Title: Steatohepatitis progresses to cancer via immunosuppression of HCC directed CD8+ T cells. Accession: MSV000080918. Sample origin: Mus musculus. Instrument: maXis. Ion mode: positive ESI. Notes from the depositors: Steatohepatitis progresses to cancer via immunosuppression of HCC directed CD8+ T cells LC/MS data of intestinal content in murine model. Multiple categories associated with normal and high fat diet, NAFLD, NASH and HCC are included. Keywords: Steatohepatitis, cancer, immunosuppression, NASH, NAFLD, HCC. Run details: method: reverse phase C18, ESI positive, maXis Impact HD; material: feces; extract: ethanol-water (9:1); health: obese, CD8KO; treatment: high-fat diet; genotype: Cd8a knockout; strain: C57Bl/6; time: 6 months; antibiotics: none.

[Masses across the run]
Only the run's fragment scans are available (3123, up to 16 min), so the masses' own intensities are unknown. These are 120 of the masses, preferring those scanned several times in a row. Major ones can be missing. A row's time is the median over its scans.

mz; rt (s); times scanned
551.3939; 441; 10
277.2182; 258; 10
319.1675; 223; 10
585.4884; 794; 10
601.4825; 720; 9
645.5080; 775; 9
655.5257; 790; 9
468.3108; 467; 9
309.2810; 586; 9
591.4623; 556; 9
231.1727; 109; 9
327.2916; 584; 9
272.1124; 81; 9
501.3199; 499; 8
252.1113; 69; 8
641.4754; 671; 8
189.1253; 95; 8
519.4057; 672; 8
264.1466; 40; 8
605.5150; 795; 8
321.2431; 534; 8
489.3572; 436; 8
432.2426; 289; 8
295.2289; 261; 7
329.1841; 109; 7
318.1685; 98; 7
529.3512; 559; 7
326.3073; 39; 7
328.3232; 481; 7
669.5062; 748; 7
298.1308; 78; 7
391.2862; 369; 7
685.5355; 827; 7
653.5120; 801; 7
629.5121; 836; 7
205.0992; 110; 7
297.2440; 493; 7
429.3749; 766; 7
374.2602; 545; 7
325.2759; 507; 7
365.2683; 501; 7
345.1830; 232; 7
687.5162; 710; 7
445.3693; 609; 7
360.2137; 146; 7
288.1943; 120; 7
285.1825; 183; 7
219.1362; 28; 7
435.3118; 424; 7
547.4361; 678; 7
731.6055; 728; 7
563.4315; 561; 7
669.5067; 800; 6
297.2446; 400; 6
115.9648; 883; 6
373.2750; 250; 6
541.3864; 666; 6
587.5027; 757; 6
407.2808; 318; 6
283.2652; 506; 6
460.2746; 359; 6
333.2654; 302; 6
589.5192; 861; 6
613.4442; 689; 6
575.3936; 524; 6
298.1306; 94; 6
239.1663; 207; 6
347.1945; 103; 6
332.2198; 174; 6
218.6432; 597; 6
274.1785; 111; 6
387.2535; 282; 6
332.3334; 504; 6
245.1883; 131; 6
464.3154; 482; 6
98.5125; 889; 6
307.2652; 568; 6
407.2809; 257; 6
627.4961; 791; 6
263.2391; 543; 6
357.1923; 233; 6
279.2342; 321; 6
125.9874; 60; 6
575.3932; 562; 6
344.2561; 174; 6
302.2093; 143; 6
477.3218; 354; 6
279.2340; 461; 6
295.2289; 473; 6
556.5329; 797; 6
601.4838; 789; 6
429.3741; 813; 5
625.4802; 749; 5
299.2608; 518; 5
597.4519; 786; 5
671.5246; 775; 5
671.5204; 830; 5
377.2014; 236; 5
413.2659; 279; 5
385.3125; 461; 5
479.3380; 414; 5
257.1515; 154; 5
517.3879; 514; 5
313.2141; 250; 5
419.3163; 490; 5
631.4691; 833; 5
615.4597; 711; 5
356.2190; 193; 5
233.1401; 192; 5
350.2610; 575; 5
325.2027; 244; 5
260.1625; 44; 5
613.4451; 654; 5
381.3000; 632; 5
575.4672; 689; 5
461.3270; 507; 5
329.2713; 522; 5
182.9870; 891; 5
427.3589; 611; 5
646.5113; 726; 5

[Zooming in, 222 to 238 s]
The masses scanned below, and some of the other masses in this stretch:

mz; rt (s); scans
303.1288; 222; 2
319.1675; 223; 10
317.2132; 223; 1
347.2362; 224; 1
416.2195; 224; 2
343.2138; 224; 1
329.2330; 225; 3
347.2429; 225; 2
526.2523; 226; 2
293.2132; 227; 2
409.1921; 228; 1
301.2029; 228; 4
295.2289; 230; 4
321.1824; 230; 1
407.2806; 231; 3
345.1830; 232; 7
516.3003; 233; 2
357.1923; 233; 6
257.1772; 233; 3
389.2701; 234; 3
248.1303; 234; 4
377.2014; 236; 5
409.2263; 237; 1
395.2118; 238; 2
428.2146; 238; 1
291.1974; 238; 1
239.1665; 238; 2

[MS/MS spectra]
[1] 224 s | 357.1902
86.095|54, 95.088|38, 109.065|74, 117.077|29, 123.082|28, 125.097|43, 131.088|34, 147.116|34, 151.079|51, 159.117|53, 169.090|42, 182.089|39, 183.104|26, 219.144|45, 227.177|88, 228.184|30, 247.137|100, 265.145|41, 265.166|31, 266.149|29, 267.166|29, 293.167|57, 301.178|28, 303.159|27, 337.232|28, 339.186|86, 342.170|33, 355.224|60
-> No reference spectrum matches. No formula scored well. Mass differences fit 3 H2O to 303.159. Small ions: 86.095 C5H12N+.

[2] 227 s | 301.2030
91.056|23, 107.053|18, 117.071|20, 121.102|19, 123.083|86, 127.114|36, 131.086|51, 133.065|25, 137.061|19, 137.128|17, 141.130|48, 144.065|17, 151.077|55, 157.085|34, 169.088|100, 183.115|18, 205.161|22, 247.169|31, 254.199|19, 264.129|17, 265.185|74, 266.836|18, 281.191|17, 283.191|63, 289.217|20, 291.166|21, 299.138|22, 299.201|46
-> Ion formula probably C16H29O5+.

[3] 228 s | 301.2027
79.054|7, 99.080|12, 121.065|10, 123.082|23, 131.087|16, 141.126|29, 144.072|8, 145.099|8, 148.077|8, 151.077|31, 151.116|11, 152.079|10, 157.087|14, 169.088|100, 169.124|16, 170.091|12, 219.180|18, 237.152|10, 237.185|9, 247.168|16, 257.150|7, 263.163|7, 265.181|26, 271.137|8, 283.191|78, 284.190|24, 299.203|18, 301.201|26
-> Ion C16H29O5+, likely [M+H]+ of C16H28O5; structure open. (p = 0.82).
Assigned peaks: 301.201 = precursor; 283.191 = C16H27O4+ (H2O lost); 265.181 = C16H25O3+ (2 H2O lost); 247.168 = C16H23O2+ (3 H2O lost); 237.185 = C15H25O2+ (CH2O2 + H2O lost); 169.124 = C10H17O2+ (C6H12O3 lost); 169.088 = C9H13O3+ (C7H16O2 lost); 157.087 = C8H13O3+ (C8H16O2 lost); 151.077 = C9H11O2+; 131.087 = C10H11+; 123.082 = C8H11O+ (C8H18O4 lost); 121.065 = C8H9O+; 99.080 = C6H11O+; 79.054 = C6H7+
Candidates for C16H28O5 [M+H]+, with the chance of each: CCCCCC(=O)CCC1C(O)CC(O)C1CCC(=O)O 20%; not listed 80%

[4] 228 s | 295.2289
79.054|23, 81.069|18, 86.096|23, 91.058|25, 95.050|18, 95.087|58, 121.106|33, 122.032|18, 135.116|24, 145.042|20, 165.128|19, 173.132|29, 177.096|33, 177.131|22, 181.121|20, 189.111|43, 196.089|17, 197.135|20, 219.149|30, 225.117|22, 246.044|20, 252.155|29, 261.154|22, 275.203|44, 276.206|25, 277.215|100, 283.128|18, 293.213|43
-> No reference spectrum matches. No formula scored well. Small ions: 95.087 C7H11+, 86.096 C5H12N+.

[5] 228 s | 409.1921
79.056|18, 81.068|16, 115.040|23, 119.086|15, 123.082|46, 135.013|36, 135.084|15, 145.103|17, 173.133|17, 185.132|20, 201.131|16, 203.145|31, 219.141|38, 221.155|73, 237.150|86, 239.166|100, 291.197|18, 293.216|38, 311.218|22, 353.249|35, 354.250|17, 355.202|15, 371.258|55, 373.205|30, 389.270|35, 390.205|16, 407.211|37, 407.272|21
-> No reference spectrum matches. No formula scored well. Mass differences fit H3PO4 to 311.218. Small ions: 123.082 C8H11O+, 79.056 C6H7+.

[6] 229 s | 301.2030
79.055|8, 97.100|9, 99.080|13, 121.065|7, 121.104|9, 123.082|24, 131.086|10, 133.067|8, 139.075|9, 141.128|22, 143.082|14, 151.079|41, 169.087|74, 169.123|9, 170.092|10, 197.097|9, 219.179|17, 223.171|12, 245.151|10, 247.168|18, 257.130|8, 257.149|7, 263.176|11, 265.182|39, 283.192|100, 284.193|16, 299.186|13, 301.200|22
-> Ion C16H29O5+, likely [M+H]+ of C16H28O5; structure open. (p = 0.83).
Assigned peaks: 301.200 = precursor; 283.192 = C16H27O4+ (H2O lost); 265.182 = C16H25O3+ (2 H2O lost); 223.171 = C14H23O2+ (C2H6O3 lost); 169.123 = C10H17O2+ (C6H12O3 lost); 169.087 = C9H13O3+ (C7H16O2 lost); 141.128 = C9H17O+ (C7H12O4 lost); 139.075 = C8H11O2+ (C8H18O3 lost); 133.067 = C9H9O+; 131.086 = C10H11+; 123.082 = C8H11O+ (C8H18O4 lost); 121.065 = C8H9O+; 99.080 = C6H11O+; 97.100 = C7H13+; 79.055 = C6H7+
Candidates for C16H28O5 [M+H]+, with the chance of each: CCCCCC(=O)CCC1C(O)CC(O)C1CCC(=O)O 21%; not listed 79%

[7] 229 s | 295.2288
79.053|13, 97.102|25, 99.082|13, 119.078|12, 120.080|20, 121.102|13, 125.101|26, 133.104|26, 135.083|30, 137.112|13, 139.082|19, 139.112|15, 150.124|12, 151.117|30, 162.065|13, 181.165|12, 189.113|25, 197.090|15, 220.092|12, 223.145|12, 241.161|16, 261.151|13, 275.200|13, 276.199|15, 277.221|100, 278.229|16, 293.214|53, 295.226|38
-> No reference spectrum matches. No formula scored well. Small ions: 121.102 C9H13+, 99.082 C6H11O+, 97.102 C7H13+.

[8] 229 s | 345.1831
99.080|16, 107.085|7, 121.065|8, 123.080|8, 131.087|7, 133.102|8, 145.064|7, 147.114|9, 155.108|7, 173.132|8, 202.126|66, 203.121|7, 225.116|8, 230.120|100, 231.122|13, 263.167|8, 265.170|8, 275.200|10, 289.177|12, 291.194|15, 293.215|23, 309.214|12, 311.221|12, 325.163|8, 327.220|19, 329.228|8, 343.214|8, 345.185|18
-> Ion formula probably C19H25N2O4+. (p = 0.63).
Assigned peaks: 345.185 = precursor; 265.170 = C18H21N2+ (CH4O4 lost); 263.167 = C16H23O3+ (C3H2N2O lost); 230.120 = C14H16NO2+ (C5H9NO2 lost); 203.121 = C12H15N2O+ (C7H10O3 lost); 202.126 = C13H16NO+ (C6H9NO3 lost); 173.132 = C13H17+ (C6H8N2O4 lost); 155.108 = C9H15O2+ (C10H10N2O2 lost); 147.114 = C6H15N2O2+ (C13H10O2 lost); 145.064 = C10H9O+; 133.102 = C10H13+; 131.087 = C10H11+; 123.080 = C8H11O+; 121.065 = C8H9O+; 107.085 = C8H11+; 99.080 = C6H11O+

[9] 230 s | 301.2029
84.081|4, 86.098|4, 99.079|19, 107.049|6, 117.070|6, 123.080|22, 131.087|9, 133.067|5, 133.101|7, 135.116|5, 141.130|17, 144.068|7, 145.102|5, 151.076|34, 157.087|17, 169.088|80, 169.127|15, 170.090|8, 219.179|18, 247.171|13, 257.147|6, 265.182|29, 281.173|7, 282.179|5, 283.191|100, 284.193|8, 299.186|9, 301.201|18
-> Ion C16H29O5+, likely [M+H]+ of C16H28O5; structure open. (p = 0.85).
Assigned peaks: 301.201 = precursor; 283.191 = C16H27O4+ (H2O lost); 265.182 = C16H25O3+ (2 H2O lost); 247.171 = C16H23O2+ (3 H2O lost); 169.088 = C9H13O3+ (C7H16O2 lost); 157.087 = C8H13O3+ (C8H16O2 lost); 151.076 = C9H11O2+; 145.102 = C11H13+; 135.116 = C10H15+ (C6H14O5 lost); 133.101 = C10H13+; 133.067 = C9H9O+; 131.087 = C10H11+; 123.080 = C8H11O+ (C8H18O4 lost); 117.070 = C9H9+; 107.049 = C7H7O+
Candidates for C16H28O5 [M+H]+, with the chance of each: CCCCCC(=O)CCC1C(O)CC(O)C1CCC(=O)O 21%; not listed 79%

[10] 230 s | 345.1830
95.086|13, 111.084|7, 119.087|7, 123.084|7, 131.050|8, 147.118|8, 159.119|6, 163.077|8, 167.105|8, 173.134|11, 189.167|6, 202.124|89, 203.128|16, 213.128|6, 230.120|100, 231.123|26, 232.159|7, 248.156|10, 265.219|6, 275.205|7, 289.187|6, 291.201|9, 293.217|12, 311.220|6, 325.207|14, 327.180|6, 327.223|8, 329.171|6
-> Ion C19H25N2O4+, likely [M+H]+ of C19H24N2O4; structure open. (p = 0.80).
Assigned peaks: 230.120 = C14H16NO2+ (C5H9NO2 lost); 213.128 = C15H17O+ (C4H8N2O3 lost); 202.124 = C13H16NO+ (C6H9NO3 lost); 173.134 = C13H17+ (C6H8N2O4 lost); 163.077 = C10H11O2+ (C9H14N2O2 lost); 159.119 = C12H15+ (C7H10N2O4 lost); 147.118 = C11H15+ (C8H10N2O4 lost); 131.050 = C9H7O+; 119.087 = C9H11+; 95.086 = C7H11+

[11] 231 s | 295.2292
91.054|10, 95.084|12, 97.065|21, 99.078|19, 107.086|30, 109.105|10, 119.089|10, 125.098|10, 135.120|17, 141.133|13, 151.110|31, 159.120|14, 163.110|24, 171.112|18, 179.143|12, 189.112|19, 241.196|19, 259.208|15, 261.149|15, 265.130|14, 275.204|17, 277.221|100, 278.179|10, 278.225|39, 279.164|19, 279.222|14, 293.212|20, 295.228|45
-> Ion formula probably C18H31O3+.

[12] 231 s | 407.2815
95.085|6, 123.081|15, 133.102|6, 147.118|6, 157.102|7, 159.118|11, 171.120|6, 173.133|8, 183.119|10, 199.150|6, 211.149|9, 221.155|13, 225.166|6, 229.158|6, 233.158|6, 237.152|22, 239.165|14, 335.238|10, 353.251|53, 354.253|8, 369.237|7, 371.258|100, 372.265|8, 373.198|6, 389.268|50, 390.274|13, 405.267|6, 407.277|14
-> Composition C24H39O5+; not identified further. (p = 1.00).
Assigned peaks: 407.277 = precursor; 389.268 = C24H37O4+ (H2O lost); 371.258 = C24H35O3+ (2 H2O lost); 353.251 = C24H33O2+ (3 H2O lost); 335.238 = C24H31O+; 239.165 = C14H23O3+ (C10H16O2 lost); 237.152 = C14H21O3+ (C10H18O2 lost); 229.158 = C16H21O+ (C8H18O4 lost); 221.155 = C14H21O2+ (C10H18O3 lost); 211.149 = C16H19+; 199.150 = C15H19+; 183.119 = C14H15+; 173.133 = C13H17+; 159.118 = C12H15+; 157.102 = C12H13+; 147.118 = C11H15+; 133.102 = C10H13+; 123.081 = C8H11O+; 95.085 = C7H11+

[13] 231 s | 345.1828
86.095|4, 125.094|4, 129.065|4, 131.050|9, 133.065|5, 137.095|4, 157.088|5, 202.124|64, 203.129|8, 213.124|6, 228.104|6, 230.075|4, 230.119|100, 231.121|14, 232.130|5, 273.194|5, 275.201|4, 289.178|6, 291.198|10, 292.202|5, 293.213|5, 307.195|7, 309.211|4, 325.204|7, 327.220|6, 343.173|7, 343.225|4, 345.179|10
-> Ion formula probably C19H25N2O4+. (p = 0.82).
Assigned peaks: 345.179 = precursor; 230.119 = C14H16NO2+ (C5H9NO2 lost); 228.104 = C14H14NO2+ (C5H11NO2 lost); 213.124 = C10H17N2O3+ (C9H8O lost); 202.124 = C13H16NO+ (C6H9NO3 lost); 137.095 = C9H13O+; 133.065 = C9H9O+; 131.050 = C9H7O+; 129.065 = C5H9N2O2+
Candidates for C19H24N2O4 [M+H]+, with the chance of each: CC(C)C(NC(=O)C=Cc1ccccc1)C(=O)N1CCCC1C(=O)O 16%; O=C(O)C1CCCN1C(=O)C1CCCN1C(=O)CCc1ccccc1 (in silico) 7%; not listed 77%

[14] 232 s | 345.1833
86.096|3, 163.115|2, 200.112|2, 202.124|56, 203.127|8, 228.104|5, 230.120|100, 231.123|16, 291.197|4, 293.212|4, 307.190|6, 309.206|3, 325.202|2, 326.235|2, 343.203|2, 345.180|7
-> Ion C19H25N2O4+, likely [M+H]+ of C19H24N2O4; structure open. (p = 0.72).
Assigned peaks: 345.180 = precursor; 230.120 = C14H16NO2+ (C5H9NO2 lost); 228.104 = C14H14NO2+ (C5H11NO2 lost); 202.124 = C13H16NO+ (C6H9NO3 lost)
Candidates for C19H24N2O4 [M+H]+, with the chance of each: CC(C)C(NC(=O)C=Cc1ccccc1)C(=O)N1CCCC1C(=O)O 16%; O=C(O)C1CCCN1C(=O)C1CCCN1C(=O)CCc1ccccc1 (in silico) 7%; not listed 77%

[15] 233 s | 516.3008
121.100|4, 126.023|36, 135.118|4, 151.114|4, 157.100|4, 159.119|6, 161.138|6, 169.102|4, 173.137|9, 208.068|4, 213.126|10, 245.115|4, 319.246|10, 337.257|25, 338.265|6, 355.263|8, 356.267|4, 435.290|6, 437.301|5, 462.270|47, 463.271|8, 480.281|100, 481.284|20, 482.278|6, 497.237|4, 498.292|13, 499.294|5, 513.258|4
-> Level 3: C26H45NO7S | [M+H]+ | taurohyocholic acid or isomer | CC(CCC(=O)NCCS(=O)(=O)O)C1CCC2C3C(O)C(O)C4CC(O)CCC4(C)C3CCC12C The isomer Taurocholic acid (CC(CCC(O)=NCCS(=O)(=O)O)C1CCC2C3C(O)CC4CC(O)CCC4(C)C3CC(O)C12C) fits about as well.
Assigned peaks: 498.292 = C26H44NO6S+ (H2O lost); 480.281 = C26H42NO5S+ (2 H2O lost); 462.270 = C26H40NO4S+ (3 H2O lost); 355.263 = C24H35O2+; 126.023 = C2H8NO3S+

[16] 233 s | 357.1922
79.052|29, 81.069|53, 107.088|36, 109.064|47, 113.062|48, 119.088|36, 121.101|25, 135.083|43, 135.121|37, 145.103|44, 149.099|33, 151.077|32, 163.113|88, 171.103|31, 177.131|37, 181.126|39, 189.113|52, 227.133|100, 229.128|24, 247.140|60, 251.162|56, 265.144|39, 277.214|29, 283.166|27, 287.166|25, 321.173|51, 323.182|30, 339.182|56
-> Ion formula probably C18H29O7+. Another ion of the same compound would help confirm this.

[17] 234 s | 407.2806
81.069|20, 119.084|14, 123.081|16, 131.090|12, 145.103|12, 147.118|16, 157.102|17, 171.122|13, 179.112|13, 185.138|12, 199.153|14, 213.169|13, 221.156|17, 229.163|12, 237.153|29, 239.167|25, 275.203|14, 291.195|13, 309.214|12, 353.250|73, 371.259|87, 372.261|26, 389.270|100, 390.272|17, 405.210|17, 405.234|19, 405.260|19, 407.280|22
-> Composition C24H39O5+; not identified further. (p = 0.99). Likely class: Steroids and steroid derivatives.
Assigned peaks: 407.280 = precursor; 389.270 = C24H37O4+ (H2O lost); 371.259 = C24H35O3+ (2 H2O lost); 353.250 = C24H33O2+ (3 H2O lost); 291.195 = C18H27O3+ (C6H12O2 lost); 275.203 = C18H27O2+ (C6H12O3 lost); 239.167 = C14H23O3+ (C10H16O2 lost); 221.156 = C14H21O2+ (C10H18O3 lost); 157.102 = C12H13+; 147.118 = C11H15+; 145.103 = C11H13+; 123.081 = C8H11O+; 81.069 = C6H9+

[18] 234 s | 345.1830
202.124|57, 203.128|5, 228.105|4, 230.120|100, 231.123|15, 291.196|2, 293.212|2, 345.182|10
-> Ion C19H25N2O4+, likely [M+H]+ of C19H24N2O4; structure open. (p = 0.74).
Assigned peaks: 345.182 = precursor; 230.120 = C14H16NO2+ (C5H9NO2 lost); 202.124 = C13H16NO+ (C6H9NO3 lost)
Candidates for C19H24N2O4 [M+H]+, with the chance of each: CC(C)C(NC(=O)C=Cc1ccccc1)C(=O)N1CCCC1C(=O)O 16%; O=C(O)C1CCCN1C(=O)C1CCCN1C(=O)CCc1ccccc1 (in silico) 7%; not listed 77%

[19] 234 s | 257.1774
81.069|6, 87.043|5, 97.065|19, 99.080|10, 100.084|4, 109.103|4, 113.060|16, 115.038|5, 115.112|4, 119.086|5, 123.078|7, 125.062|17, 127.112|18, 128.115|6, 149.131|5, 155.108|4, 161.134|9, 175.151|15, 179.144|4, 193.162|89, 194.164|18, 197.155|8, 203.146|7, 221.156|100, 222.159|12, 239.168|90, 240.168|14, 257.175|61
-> Ion C14H25O4+, likely [M+H]+ of C14H24O4; structure open. (p = 0.86).
Assigned peaks: 257.175 = precursor; 239.168 = C14H23O3+ (H2O lost); 221.156 = C14H21O2+ (2 H2O lost); 203.146 = C14H19O+ (3 H2O lost); 197.155 = C12H21O2+ (C2H4O2 lost); 193.162 = C13H21O+ (CH2O2 + H2O lost); 161.134 = C12H17+; 127.112 = C8H15O+ (C6H10O3 lost); 125.062 = C7H9O2+ (C7H16O2 lost); 119.086 = C9H11+; 115.038 = C5H7O3+ (C9H18O lost); 113.060 = C6H9O2+ (C8H16O2 lost); 109.103 = C8H13+ (C6H12O4 lost); 99.080 = C6H11O+ (C8H14O3 lost); 97.065 = C6H9O+ (C8H16O3 lost); 81.069 = C6H9+ (C8H16O4 lost)

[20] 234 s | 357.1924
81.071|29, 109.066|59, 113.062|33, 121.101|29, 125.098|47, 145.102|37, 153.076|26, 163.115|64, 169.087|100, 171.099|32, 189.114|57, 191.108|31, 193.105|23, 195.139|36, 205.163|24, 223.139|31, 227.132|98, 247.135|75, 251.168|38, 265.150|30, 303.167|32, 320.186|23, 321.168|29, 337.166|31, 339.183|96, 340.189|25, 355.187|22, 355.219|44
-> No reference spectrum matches. Candidate ion formulas, none certain: C19H25N4O3+ 0.46. Mass differences fit H2O to 339.183, C6H10O5 to 195.139. Small ions: 145.102 C11H13+, 125.098 C8H13O+, 113.062 C6H9O2+, 81.071 C6H9+.

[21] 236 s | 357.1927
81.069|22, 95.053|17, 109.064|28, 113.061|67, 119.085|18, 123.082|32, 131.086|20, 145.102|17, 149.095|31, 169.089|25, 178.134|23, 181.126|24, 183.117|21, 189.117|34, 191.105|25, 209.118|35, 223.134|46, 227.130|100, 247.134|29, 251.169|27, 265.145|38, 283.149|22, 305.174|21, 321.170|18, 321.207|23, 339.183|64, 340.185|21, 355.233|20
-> Ion formula probably C18H29O7+. The call may need more than this one scan. (p = 0.67).
Assigned peaks: 339.183 = C18H27O6+ (H2O lost); 321.170 = C18H25O5+ (2 H2O lost); 265.145 = C15H21O4+ (C3H8O3 lost); 247.134 = C15H19O3+; 227.130 = C12H19O4+ (C6H10O3 lost); 223.134 = C13H19O3+ (C5H10O4 lost); 209.118 = C12H17O3+ (C6H12O4 lost); 183.117 = C14H15+; 145.102 = C11H13+; 131.086 = C10H11+; 123.082 = C8H11O+; 119.085 = C9H11+; 113.061 = C6H9O2+; 109.064 = C7H9O+; 81.069 = C6H9+

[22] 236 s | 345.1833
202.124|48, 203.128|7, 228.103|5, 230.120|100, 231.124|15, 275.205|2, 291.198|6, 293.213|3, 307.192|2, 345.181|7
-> Ion C19H25N2O4+, likely [M+H]+ of C19H24N2O4; structure open. (p = 0.74).
Assigned peaks: 345.181 = precursor; 230.120 = C14H16NO2+ (C5H9NO2 lost); 228.103 = C14H14NO2+ (C5H11NO2 lost); 202.124 = C13H16NO+ (C6H9NO3 lost)
Candidates for C19H24N2O4 [M+H]+, with the chance of each: CC(C)C(NC(=O)C=Cc1ccccc1)C(=O)N1CCCC1C(=O)O 16%; O=C(O)C1CCCN1C(=O)C1CCCN1C(=O)CCc1ccccc1 (in silico) 7%; not listed 77%

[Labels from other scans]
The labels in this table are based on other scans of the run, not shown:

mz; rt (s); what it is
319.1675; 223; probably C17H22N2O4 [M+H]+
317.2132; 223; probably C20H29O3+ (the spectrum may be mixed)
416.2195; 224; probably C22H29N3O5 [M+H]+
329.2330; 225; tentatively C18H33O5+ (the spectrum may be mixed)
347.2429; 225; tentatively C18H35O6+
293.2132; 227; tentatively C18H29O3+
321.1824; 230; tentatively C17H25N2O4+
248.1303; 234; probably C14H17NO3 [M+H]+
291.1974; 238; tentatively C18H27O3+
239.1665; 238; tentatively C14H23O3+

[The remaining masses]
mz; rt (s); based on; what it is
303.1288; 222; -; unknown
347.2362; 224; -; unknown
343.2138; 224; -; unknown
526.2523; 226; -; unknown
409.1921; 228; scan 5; unknown
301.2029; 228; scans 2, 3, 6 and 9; probably C16H28O5 [M+H]+
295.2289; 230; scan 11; tentatively C18H31O3+
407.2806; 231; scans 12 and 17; C24H39O5+
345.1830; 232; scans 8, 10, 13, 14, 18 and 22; probably C19H24N2O4 [M+H]+
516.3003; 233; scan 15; tentatively taurohyocholic acid or an isomer, C26H45NO7S [M+H]+
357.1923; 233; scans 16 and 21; tentatively C18H29O7+
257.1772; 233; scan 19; probably C14H24O4 [M+H]+
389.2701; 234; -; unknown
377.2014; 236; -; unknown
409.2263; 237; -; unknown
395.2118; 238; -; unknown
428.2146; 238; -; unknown